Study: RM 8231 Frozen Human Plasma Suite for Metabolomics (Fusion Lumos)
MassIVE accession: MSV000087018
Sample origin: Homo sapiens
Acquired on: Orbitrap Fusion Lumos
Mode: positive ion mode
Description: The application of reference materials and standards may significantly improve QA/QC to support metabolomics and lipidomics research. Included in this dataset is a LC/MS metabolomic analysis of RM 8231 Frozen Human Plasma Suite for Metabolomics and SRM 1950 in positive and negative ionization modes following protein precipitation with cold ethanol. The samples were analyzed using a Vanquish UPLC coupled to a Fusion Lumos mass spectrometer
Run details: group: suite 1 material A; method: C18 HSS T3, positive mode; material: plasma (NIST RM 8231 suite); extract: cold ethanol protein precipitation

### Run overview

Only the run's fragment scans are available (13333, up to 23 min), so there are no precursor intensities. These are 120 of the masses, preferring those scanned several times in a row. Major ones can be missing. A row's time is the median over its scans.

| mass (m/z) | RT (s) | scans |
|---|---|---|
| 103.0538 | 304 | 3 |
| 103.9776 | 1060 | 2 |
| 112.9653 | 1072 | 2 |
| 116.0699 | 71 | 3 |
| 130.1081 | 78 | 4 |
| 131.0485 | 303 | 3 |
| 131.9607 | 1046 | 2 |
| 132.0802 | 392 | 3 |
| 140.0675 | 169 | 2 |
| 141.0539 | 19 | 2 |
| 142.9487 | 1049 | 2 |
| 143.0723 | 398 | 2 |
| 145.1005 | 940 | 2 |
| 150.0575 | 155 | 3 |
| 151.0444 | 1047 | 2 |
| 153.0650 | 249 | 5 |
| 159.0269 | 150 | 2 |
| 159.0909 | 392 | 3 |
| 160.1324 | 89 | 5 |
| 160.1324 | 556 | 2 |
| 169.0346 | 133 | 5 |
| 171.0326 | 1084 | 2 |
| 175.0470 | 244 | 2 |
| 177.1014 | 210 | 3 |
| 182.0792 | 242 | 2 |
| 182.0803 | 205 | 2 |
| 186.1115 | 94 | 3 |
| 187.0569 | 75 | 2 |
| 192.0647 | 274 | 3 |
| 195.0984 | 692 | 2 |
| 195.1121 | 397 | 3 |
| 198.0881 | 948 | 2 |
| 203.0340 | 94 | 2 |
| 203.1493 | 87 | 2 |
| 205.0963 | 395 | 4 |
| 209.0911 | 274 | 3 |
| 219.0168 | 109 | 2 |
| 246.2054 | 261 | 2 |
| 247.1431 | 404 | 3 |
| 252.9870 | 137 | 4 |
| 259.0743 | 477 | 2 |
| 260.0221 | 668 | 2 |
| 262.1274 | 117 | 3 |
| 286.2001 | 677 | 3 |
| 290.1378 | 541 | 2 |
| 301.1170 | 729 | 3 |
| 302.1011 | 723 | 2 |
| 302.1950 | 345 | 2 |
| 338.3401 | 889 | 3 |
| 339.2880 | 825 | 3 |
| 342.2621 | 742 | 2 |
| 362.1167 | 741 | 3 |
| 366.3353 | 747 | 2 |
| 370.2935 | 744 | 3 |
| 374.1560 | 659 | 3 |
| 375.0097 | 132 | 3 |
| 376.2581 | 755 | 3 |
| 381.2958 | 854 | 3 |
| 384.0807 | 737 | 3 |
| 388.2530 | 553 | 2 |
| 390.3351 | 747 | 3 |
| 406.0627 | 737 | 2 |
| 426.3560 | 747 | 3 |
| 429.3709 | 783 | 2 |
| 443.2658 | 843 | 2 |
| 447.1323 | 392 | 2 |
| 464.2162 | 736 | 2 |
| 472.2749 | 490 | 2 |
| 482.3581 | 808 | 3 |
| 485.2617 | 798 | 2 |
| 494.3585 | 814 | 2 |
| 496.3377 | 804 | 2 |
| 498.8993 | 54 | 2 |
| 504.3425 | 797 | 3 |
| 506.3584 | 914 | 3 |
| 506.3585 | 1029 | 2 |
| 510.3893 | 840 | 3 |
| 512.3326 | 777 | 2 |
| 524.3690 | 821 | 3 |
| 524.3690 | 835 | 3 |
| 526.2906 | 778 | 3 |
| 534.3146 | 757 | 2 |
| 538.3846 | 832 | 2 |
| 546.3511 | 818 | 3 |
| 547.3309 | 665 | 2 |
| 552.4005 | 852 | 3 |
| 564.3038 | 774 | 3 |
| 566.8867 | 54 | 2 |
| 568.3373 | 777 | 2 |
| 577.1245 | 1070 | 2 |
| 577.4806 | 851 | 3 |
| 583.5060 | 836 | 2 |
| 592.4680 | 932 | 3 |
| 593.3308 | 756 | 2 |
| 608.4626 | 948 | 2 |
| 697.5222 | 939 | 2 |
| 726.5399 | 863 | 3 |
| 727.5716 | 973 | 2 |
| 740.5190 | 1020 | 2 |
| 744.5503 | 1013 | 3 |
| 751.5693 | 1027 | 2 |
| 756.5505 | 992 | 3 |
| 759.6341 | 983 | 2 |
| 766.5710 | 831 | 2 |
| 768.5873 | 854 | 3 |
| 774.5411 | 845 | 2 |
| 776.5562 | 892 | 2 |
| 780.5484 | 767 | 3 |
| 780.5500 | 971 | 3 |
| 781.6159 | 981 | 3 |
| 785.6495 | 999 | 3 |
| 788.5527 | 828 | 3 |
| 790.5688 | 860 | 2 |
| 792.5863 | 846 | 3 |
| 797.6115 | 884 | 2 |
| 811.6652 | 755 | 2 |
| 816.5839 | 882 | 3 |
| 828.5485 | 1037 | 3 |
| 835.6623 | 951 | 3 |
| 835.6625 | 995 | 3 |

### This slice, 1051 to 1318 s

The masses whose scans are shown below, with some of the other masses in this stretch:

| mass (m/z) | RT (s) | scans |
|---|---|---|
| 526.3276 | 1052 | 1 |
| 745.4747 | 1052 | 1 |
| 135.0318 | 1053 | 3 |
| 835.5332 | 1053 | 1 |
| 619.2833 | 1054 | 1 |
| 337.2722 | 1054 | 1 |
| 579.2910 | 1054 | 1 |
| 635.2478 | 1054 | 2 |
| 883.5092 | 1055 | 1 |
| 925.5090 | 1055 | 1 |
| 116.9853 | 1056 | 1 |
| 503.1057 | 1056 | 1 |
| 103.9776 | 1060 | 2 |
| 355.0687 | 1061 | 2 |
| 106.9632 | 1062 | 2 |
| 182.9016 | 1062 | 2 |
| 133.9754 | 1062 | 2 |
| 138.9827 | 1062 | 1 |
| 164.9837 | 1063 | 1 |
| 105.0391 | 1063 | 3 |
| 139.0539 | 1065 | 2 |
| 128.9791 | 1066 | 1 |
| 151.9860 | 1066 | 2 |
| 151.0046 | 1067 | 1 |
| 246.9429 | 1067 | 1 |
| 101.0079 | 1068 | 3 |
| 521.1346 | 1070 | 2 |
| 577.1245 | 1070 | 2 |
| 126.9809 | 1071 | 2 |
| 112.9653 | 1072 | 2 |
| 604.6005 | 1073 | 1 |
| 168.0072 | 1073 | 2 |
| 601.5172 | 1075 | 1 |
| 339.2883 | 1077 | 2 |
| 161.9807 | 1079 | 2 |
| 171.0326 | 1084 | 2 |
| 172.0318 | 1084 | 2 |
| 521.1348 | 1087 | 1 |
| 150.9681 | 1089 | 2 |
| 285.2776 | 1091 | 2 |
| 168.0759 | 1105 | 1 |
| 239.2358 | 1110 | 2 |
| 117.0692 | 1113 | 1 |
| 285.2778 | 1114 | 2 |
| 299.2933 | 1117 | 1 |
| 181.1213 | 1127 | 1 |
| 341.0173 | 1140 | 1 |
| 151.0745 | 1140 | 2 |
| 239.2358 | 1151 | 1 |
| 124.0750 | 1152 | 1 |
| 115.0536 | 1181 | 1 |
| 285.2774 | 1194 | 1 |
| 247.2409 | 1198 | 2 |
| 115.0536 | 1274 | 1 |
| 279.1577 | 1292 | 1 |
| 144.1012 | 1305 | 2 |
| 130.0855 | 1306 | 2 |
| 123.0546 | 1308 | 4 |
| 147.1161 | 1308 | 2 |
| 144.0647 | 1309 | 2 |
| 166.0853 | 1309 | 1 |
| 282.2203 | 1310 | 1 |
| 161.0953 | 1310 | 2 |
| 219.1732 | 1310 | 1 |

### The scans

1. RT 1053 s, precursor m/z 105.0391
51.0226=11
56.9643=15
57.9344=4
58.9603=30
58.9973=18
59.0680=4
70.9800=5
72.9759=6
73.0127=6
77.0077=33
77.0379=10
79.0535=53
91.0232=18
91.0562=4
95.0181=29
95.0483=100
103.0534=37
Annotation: Precursor loses C2H4 to 77.0077, C2H6O to 58.9973.

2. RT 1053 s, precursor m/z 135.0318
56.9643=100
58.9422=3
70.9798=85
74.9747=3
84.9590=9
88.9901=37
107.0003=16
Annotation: Precursor loses C2H4 to 107.0003, C2H6O to 88.9901.

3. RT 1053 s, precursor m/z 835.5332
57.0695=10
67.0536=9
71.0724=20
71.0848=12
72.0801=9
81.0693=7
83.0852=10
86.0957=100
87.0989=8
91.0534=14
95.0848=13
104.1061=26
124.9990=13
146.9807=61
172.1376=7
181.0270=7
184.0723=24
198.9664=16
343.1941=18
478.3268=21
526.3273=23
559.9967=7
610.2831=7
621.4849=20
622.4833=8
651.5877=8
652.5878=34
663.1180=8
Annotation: Fragments with one fitting formula: 104.1061 C5H14NO+, 95.0848 C7H11+, 91.0534 C7H7+, 86.0957 C5H12N+, 83.0852 C6H11+, 81.0693 C6H9+, 72.0801 C4H10N+, 71.0848 C5H11+, 67.0536 C5H7+, 57.0695 C4H9+. Commonly read as 104.1061 (choline), though other structures fit.

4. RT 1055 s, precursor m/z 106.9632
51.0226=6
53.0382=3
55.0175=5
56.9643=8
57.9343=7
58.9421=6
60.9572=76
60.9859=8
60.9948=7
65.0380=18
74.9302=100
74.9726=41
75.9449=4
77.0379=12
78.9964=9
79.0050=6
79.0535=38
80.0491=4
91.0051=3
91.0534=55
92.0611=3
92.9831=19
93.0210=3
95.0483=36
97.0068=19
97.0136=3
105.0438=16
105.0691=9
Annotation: Precursor loses CH2O2 to 60.9572.

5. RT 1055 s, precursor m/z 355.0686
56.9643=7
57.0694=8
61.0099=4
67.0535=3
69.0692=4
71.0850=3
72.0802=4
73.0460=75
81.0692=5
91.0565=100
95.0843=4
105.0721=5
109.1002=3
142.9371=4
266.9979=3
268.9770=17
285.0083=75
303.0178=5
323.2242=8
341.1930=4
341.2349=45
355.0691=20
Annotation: Reads as metal adduct ion. Confidence 0.97.

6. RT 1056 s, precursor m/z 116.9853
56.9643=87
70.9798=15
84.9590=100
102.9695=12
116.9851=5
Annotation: Reads as inorganic or metal-containing ion. Confidence 0.80.

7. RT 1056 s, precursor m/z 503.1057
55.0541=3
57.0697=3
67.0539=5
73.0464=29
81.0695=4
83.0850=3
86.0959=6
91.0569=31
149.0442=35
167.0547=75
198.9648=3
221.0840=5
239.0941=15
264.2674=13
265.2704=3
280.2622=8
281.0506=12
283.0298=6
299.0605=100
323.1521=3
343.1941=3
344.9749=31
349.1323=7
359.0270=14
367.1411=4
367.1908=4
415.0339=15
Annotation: Fragments with one fitting formula: 167.0547 C6H7N4O2+, 149.0442 C6H5N4O+, 86.0959 C5H12N+.

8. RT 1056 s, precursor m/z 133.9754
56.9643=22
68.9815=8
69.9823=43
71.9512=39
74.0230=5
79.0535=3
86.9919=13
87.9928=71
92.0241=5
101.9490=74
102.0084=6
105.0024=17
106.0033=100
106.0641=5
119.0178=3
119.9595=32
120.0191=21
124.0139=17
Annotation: Precursor loses CH4O to 101.9490.

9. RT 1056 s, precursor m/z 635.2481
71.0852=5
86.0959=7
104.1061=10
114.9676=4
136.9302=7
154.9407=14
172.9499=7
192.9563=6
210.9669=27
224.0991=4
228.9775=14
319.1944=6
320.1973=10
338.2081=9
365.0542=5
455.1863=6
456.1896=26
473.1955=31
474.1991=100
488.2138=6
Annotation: Precursor loses C6H10O5 to 473.1955. Fragments with one fitting formula: 104.1061 C5H14NO+, 86.0959 C5H12N+.

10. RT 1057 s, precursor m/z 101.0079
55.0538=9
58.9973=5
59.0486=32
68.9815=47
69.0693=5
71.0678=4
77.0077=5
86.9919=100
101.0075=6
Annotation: Likely magnesium adduct ion: MgC2H5O3+. Confidence 0.97.

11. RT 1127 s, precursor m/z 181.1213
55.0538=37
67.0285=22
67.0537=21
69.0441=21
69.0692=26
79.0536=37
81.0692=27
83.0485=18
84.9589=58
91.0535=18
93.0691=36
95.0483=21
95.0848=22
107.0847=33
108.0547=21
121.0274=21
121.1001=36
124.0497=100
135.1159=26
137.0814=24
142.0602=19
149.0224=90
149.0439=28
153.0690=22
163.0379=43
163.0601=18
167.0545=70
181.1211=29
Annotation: Tentative composition C11H17O2+. The call may need more than this one scan.

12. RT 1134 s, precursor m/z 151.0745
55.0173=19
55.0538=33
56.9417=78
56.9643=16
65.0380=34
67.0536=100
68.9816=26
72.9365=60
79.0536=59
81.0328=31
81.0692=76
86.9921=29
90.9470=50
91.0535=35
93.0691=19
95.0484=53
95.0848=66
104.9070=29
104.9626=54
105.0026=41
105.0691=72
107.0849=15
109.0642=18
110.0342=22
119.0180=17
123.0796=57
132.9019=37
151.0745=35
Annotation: Tentative composition C9H11O2+. Confidence 0.76.
Annotated peaks:
151.0745 = C9H11O2+ precursor
123.0796 = C8H11O+ loss of CO
109.0642 = C7H9O+ loss of C2H2O
107.0849 = C8H11+ loss of CO2
105.0691 = C8H9+ loss of CH2O2
95.0848 = C7H11+ loss of C2O2
95.0484 = C6H7O+ loss of C3H4O
93.0691 = C7H9+ loss of C2H2O2
91.0535 = C7H7+ loss of C2H4O2
81.0692 = C6H9+ loss of C3H2O2
81.0328 = C5H5O+ loss of C4H6O
79.0536 = C6H7+ loss of C3H4O2
67.0536 = C5H7+ loss of C4H4O2
65.0380 = C5H5+ loss of C4H6O2
55.0538 = C4H7+ loss of C5H4O2
55.0173 = C3H3O+ loss of C6H8O

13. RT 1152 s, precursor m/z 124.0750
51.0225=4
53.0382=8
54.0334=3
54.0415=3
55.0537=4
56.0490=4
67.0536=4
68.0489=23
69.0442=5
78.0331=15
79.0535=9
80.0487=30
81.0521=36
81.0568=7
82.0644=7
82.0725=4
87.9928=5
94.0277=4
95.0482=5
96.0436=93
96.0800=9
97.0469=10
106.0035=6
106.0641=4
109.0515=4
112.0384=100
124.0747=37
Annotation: C7H10NO+; most likely C7H9NO as [M+H]+. No structure assigned. Confidence 0.72.
Annotated peaks:
124.0747 = C7H10NO+ precursor
106.0641 = C7H8N+ loss of H2O
96.0800 = C6H10N+ loss of CO
96.0436 = C5H6NO+ loss of C2H4
95.0482 = C6H7O+ loss of CH3N
82.0644 = C5H8N+ loss of C2H2O
80.0487 = C5H6N+ loss of C2H4O
79.0535 = C6H7+ loss of CH3NO
78.0331 = C5H4N+ loss of C2H6O
68.0489 = C4H6N+ loss of C3H4O
53.0382 = C4H5+ loss of C3H5NO

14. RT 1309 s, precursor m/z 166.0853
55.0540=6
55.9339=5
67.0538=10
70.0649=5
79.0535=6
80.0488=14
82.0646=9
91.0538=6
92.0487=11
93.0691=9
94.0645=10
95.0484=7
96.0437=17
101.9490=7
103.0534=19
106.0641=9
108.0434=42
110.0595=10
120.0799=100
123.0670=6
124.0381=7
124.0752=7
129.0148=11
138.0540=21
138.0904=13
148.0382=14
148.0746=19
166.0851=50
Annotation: C9H12NO2+; most likely C9H11NO2 as [M+H]+. No structure assigned. Confidence 0.79.
Annotated peaks:
166.0851 = C9H12NO2+ precursor
148.0746 = C9H10NO+ loss of H2O
138.0904 = C8H12NO+ loss of CO
138.0540 = C7H8NO2+ loss of C2H4
124.0752 = C7H10NO+ loss of C2H2O
124.0381 = C6H6NO2+ loss of C3H6
120.0799 = C8H10N+ loss of CH2O2
110.0595 = C6H8NO+ loss of C3H4O
108.0434 = C6H6NO+ loss of C3H6O
106.0641 = C7H8N+ loss of C2H4O2
103.0534 = C8H7+ loss of CH5NO2
96.0437 = C5H6NO+ loss of C4H6O
95.0484 = C6H7O+ loss of C3H5NO
94.0645 = C6H8N+ loss of C3H4O2
93.0691 = C7H9+ loss of C2H3NO2
92.0487 = C6H6N+ loss of C3H6O2
91.0538 = C7H7+ loss of C2H5NO2
82.0646 = C5H8N+ loss of C4H4O2
80.0488 = C5H6N+ loss of C4H6O2
79.0535 = C6H7+ loss of C3H5NO2
70.0649 = C4H8N+ loss of C5H4O2
67.0538 = C5H7+ loss of C4H5NO2
55.0540 = C4H7+
Chance of each structure for C9H11NO2 [M+H]+:
Phenylalanine, NC(Cc1ccccc1)C(=O)O, p=18%
5-(hydroxymethyl)-1-prop-2-enylpyrrole-2-carbaldehyde, C=CCn1c(C=O)ccc1CO, p=6%
none of these, p=76%

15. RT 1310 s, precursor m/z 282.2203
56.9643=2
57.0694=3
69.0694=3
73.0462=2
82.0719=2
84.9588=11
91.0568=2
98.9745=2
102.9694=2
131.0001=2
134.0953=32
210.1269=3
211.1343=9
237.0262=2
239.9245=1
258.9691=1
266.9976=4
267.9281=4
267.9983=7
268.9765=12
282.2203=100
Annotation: Ion formula C20H28N+; adduct and structure open. Confidence 0.98.
Annotated peaks:
282.2203 = C20H28N+ precursor
211.1343 = C15H17N+•
210.1269 = C15H16N+ loss of C5H12
134.0953 = C9H12N+
69.0694 = C5H9+
57.0694 = C4H9+
Chance of each structure for C20H27N [M+H]+:
N-phenyl-4-(2,4,4-trimethylpentan-2-yl)aniline, CC(C)(C)CC(C)(C)c1ccc(Nc2ccccc2)cc1, p=11%
DBDPA, CC(C)(C)c1ccc(Nc2ccc(C(C)(C)C)cc2)cc1, p=4%
none of these, p=85%

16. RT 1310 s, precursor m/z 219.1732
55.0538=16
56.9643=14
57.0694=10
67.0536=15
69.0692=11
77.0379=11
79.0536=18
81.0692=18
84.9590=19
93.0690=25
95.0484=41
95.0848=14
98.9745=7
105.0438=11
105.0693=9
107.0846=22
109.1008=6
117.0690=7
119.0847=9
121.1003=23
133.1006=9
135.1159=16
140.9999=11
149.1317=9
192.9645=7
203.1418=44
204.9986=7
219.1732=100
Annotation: Ion formula C15H23O+; adduct and structure open. Confidence 1.00.
Annotated peaks:
219.1732 = C15H23O+ precursor
203.1418 = C14H19O+ loss of CH4
149.1317 = C11H17+ loss of C4H6O
135.1159 = C10H15+ loss of C5H8O
133.1006 = C10H13+ loss of C5H10O
121.1003 = C9H13+ loss of C6H10O
119.0847 = C9H11+
117.0690 = C9H9+
109.1008 = C8H13+
107.0846 = C8H11+
105.0693 = C8H9+
95.0848 = C7H11+
95.0484 = C6H7O+
93.0690 = C7H9+
81.0692 = C6H9+
79.0536 = C6H7+
77.0379 = C6H5+
69.0692 = C5H9+
67.0536 = C5H7+
57.0694 = C4H9+
55.0538 = C4H7+
Chance of each structure for C15H24O2 [M+H-H2O]+:
3,5-Di-tert-butyl-4-hydroxybenzyl alcohol, CC(C)(C)c1cc(CO)cc(C(C)(C)C)c1O, p=28%
none of these, p=72%

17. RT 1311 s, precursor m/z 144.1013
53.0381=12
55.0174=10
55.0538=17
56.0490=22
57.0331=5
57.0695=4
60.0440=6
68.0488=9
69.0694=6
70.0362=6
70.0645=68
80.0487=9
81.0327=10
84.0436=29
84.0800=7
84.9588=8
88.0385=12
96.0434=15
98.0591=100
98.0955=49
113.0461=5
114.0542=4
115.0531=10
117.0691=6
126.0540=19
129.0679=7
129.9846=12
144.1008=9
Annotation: Ion formula C7H14NO2+; adduct and structure open. Confidence 0.99.
Annotated peaks:
144.1008 = C7H14NO2+ precursor
114.0542 = C5H8NO2+ loss of C2H6
98.0955 = C6H12N+ loss of CH2O2
98.0591 = C5H8NO+ loss of C2H6O
96.0434 = C5H6NO+
88.0385 = C3H6NO2+ loss of C4H8
84.0800 = C5H10N+ loss of C2H4O2
84.0436 = C4H6NO+ loss of C3H8O
81.0327 = C5H5O+
80.0487 = C5H6N+
70.0645 = C4H8N+ loss of C3H6O2
69.0694 = C5H9+ loss of C2H5NO2
68.0488 = C4H6N+ loss of C3H8O2
60.0440 = C2H6NO+ loss of C5H8O
57.0695 = C4H9+ loss of C3H5NO2
57.0331 = C3H5O+ loss of C4H9NO
56.0490 = C3H6N+ loss of C4H8O2
55.0538 = C4H7+ loss of C3H7NO2
55.0174 = C3H3O+ loss of C4H11NO
53.0381 = C4H5+ loss of C3H9NO2

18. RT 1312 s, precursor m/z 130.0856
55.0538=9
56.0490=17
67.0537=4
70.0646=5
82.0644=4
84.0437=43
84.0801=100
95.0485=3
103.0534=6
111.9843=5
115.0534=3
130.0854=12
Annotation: Ion formula C6H12NO2+; adduct and structure open. Confidence 1.00.
Annotated peaks:
130.0854 = C6H12NO2+ precursor
84.0801 = C5H10N+ loss of CH2O2
84.0437 = C4H6NO+ loss of C2H6O
70.0646 = C4H8N+ loss of C2H4O2
56.0490 = C3H6N+ loss of C3H6O2
55.0538 = C4H7+ loss of C2H5NO2

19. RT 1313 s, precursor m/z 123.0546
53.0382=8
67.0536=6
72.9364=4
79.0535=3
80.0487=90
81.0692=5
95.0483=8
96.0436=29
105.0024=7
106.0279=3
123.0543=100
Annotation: [M+H]+ of Nicotinamide (C6H6N2O); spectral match. NC(=O)c1cccnc1 Ambiguous: Isonicotinamide (NC(=O)c1ccncc1) fits too.
Annotated peaks:
123.0543 = C6H7N2O+ precursor
106.0279 = C6H4NO+ loss of NH3
96.0436 = C5H6NO+ loss of HCN
80.0487 = C5H6N+ loss of HNCO
53.0382 = C4H5+ loss of C2H2N2O

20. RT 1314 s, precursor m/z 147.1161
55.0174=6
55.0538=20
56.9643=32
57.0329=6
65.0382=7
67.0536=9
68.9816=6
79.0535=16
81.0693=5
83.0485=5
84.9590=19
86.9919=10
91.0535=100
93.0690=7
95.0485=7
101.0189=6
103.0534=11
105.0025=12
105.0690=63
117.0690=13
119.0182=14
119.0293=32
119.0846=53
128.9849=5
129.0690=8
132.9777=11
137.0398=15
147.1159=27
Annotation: Ion formula C11H15+; adduct and structure open. Possibly formed in the source. Confidence 0.99.
Annotated peaks:
147.1159 = C11H15+ precursor
119.0846 = C9H11+ loss of C2H4
117.0690 = C9H9+ loss of C2H6
105.0690 = C8H9+ loss of C3H6
103.0534 = C8H7+ loss of C3H8
93.0690 = C7H9+ loss of C4H6
91.0535 = C7H7+ loss of C4H8
81.0693 = C6H9+ loss of C5H6
79.0535 = C6H7+ loss of C5H8
67.0536 = C5H7+ loss of C6H8
65.0382 = C5H5+ loss of C6H10
55.0538 = C4H7+ loss of C7H8

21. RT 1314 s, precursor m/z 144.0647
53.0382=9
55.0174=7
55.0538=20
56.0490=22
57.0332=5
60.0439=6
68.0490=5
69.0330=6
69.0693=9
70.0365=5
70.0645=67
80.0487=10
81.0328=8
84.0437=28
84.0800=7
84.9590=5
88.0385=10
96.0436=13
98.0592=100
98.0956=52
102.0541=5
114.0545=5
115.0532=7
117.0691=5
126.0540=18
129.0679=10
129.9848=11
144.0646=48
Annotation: Ion formula C6H10NO3+; adduct and structure open. Confidence 0.95.
Annotated peaks:
144.0646 = C6H10NO3+ precursor
126.0540 = C6H8NO2+ loss of H2O
114.0545 = C5H8NO2+ loss of CH2O
102.0541 = C4H8NO2+ loss of C2H2O
98.0592 = C5H8NO+ loss of CH2O2
96.0436 = C5H6NO+ loss of CH4O2
88.0385 = C3H6NO2+ loss of C3H4O
84.0437 = C4H6NO+ loss of C2H4O2
81.0328 = C5H5O+ loss of CH5NO2
80.0487 = C5H6N+ loss of CH2O2 + H2O
70.0645 = C4H8N+ loss of C2H2O3
69.0693 = C5H9+ loss of CHNO3
69.0330 = C4H5O+ loss of C2H5NO2
68.0490 = C4H6N+ loss of C2H4O3
60.0439 = C2H6NO+ loss of C4H4O2
57.0332 = C3H5O+ loss of C3H5NO2
56.0490 = C3H6N+ loss of C3H4O3
55.0538 = C4H7+ loss of C2H3NO3
55.0174 = C3H3O+ loss of C3H7NO2
53.0382 = C4H5+ loss of C2H5NO3

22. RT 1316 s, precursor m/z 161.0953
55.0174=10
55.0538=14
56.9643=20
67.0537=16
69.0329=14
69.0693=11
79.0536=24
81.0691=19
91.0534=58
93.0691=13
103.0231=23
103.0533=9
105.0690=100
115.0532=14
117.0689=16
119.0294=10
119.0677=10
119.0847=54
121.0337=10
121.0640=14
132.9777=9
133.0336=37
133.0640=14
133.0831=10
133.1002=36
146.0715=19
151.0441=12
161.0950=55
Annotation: Ion formula C11H13O+; adduct and structure open. Confidence 1.00.
Annotated peaks:
161.0950 = C11H13O+ precursor
146.0715 = C10H10O+•
133.1002 = C10H13+ loss of CO
133.0640 = C9H9O+ loss of C2H4
121.0640 = C8H9O+ loss of C3H4
119.0847 = C9H11+ loss of C2H2O
117.0689 = C9H9+ loss of C2H4O
115.0532 = C9H7+ loss of C2H6O
105.0690 = C8H9+ loss of C3H4O
103.0533 = C8H7+ loss of C3H6O
93.0691 = C7H9+ loss of C4H4O
91.0534 = C7H7+ loss of C4H6O
81.0691 = C6H9+ loss of C5H4O
79.0536 = C6H7+ loss of C5H6O
69.0693 = C5H9+ loss of C6H4O
69.0329 = C4H5O+ loss of C7H8
67.0537 = C5H7+ loss of C6H6O
55.0538 = C4H7+
55.0174 = C3H3O+

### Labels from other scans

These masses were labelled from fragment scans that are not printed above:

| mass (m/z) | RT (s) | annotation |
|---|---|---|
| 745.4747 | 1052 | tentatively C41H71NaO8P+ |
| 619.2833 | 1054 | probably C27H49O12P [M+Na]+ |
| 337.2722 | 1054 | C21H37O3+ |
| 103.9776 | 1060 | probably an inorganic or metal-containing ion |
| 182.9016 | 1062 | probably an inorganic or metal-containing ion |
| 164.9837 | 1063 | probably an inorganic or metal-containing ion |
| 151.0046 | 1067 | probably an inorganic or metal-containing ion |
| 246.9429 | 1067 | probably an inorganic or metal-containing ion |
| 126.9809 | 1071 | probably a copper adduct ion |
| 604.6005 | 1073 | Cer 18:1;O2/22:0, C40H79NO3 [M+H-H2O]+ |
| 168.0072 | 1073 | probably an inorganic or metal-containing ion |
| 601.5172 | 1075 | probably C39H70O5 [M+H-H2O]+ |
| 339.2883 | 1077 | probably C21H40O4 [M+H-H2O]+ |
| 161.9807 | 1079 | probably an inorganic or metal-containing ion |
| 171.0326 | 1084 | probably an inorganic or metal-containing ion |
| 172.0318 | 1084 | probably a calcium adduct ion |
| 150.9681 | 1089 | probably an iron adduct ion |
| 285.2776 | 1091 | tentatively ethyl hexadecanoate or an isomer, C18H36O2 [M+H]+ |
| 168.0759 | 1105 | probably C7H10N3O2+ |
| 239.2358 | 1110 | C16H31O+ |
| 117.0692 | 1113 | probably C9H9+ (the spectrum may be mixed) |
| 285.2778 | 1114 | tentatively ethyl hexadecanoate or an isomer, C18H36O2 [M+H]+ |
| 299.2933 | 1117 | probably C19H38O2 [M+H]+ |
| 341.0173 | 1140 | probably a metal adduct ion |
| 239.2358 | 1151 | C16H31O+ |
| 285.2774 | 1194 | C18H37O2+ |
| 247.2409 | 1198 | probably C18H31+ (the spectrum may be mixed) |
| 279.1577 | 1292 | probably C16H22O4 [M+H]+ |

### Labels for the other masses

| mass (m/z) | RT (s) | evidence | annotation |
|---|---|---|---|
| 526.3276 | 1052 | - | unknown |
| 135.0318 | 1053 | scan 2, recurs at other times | unknown (perhaps background, or a peak's tail) |
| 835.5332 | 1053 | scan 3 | unknown |
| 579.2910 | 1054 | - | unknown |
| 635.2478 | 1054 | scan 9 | unknown |
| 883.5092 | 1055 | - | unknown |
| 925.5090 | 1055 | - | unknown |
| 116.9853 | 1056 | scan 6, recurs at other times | probably an inorganic or metal-containing ion (perhaps background, or a peak's tail) |
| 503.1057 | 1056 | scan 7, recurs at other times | unknown (perhaps background, or a peak's tail) |
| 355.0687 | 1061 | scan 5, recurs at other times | probably a metal adduct ion (perhaps background, or a peak's tail) |
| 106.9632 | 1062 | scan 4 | unknown |
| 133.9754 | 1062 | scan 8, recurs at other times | unknown (perhaps background, or a peak's tail) |
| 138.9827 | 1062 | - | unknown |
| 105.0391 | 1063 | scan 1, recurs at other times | unknown (perhaps background, or a peak's tail) |
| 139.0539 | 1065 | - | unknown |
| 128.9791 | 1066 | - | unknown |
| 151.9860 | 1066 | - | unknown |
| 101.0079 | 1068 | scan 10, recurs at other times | probably a magnesium adduct ion (perhaps background, or a peak's tail) |
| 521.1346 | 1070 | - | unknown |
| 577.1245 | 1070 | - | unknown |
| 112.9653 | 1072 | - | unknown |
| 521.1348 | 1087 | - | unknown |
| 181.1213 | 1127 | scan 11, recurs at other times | tentatively C11H17O2+ (perhaps background, or a peak's tail) |
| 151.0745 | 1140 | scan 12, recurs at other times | tentatively C9H11O2+ (perhaps background, or a peak's tail) |
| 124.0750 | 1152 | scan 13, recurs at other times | probably C7H9NO [M+H]+ (perhaps background, or a peak's tail) |
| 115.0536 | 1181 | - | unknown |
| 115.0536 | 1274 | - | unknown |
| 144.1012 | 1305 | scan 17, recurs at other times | C7H14NO2+ (perhaps background, or a peak's tail) |
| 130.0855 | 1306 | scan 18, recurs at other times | C6H12NO2+ (perhaps background, or a peak's tail) |
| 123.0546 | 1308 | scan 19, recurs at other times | putatively Nicotinamide or an isomer, C6H6N2O [M+H]+ (perhaps background, or a peak's tail) |
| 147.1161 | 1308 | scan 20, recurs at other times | C11H15+ (perhaps background, or a peak's tail) |
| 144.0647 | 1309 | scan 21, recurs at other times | C6H10NO3+ (perhaps background, or a peak's tail) |
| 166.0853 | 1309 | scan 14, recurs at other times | probably C9H11NO2 [M+H]+ (perhaps background, or a peak's tail) |
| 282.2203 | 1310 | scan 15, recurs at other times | C20H28N+ (perhaps background, or a peak's tail) |
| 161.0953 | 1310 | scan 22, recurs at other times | C11H13O+ (perhaps background, or a peak's tail) |
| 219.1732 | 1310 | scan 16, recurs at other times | C15H23O+ (perhaps background, or a peak's tail) |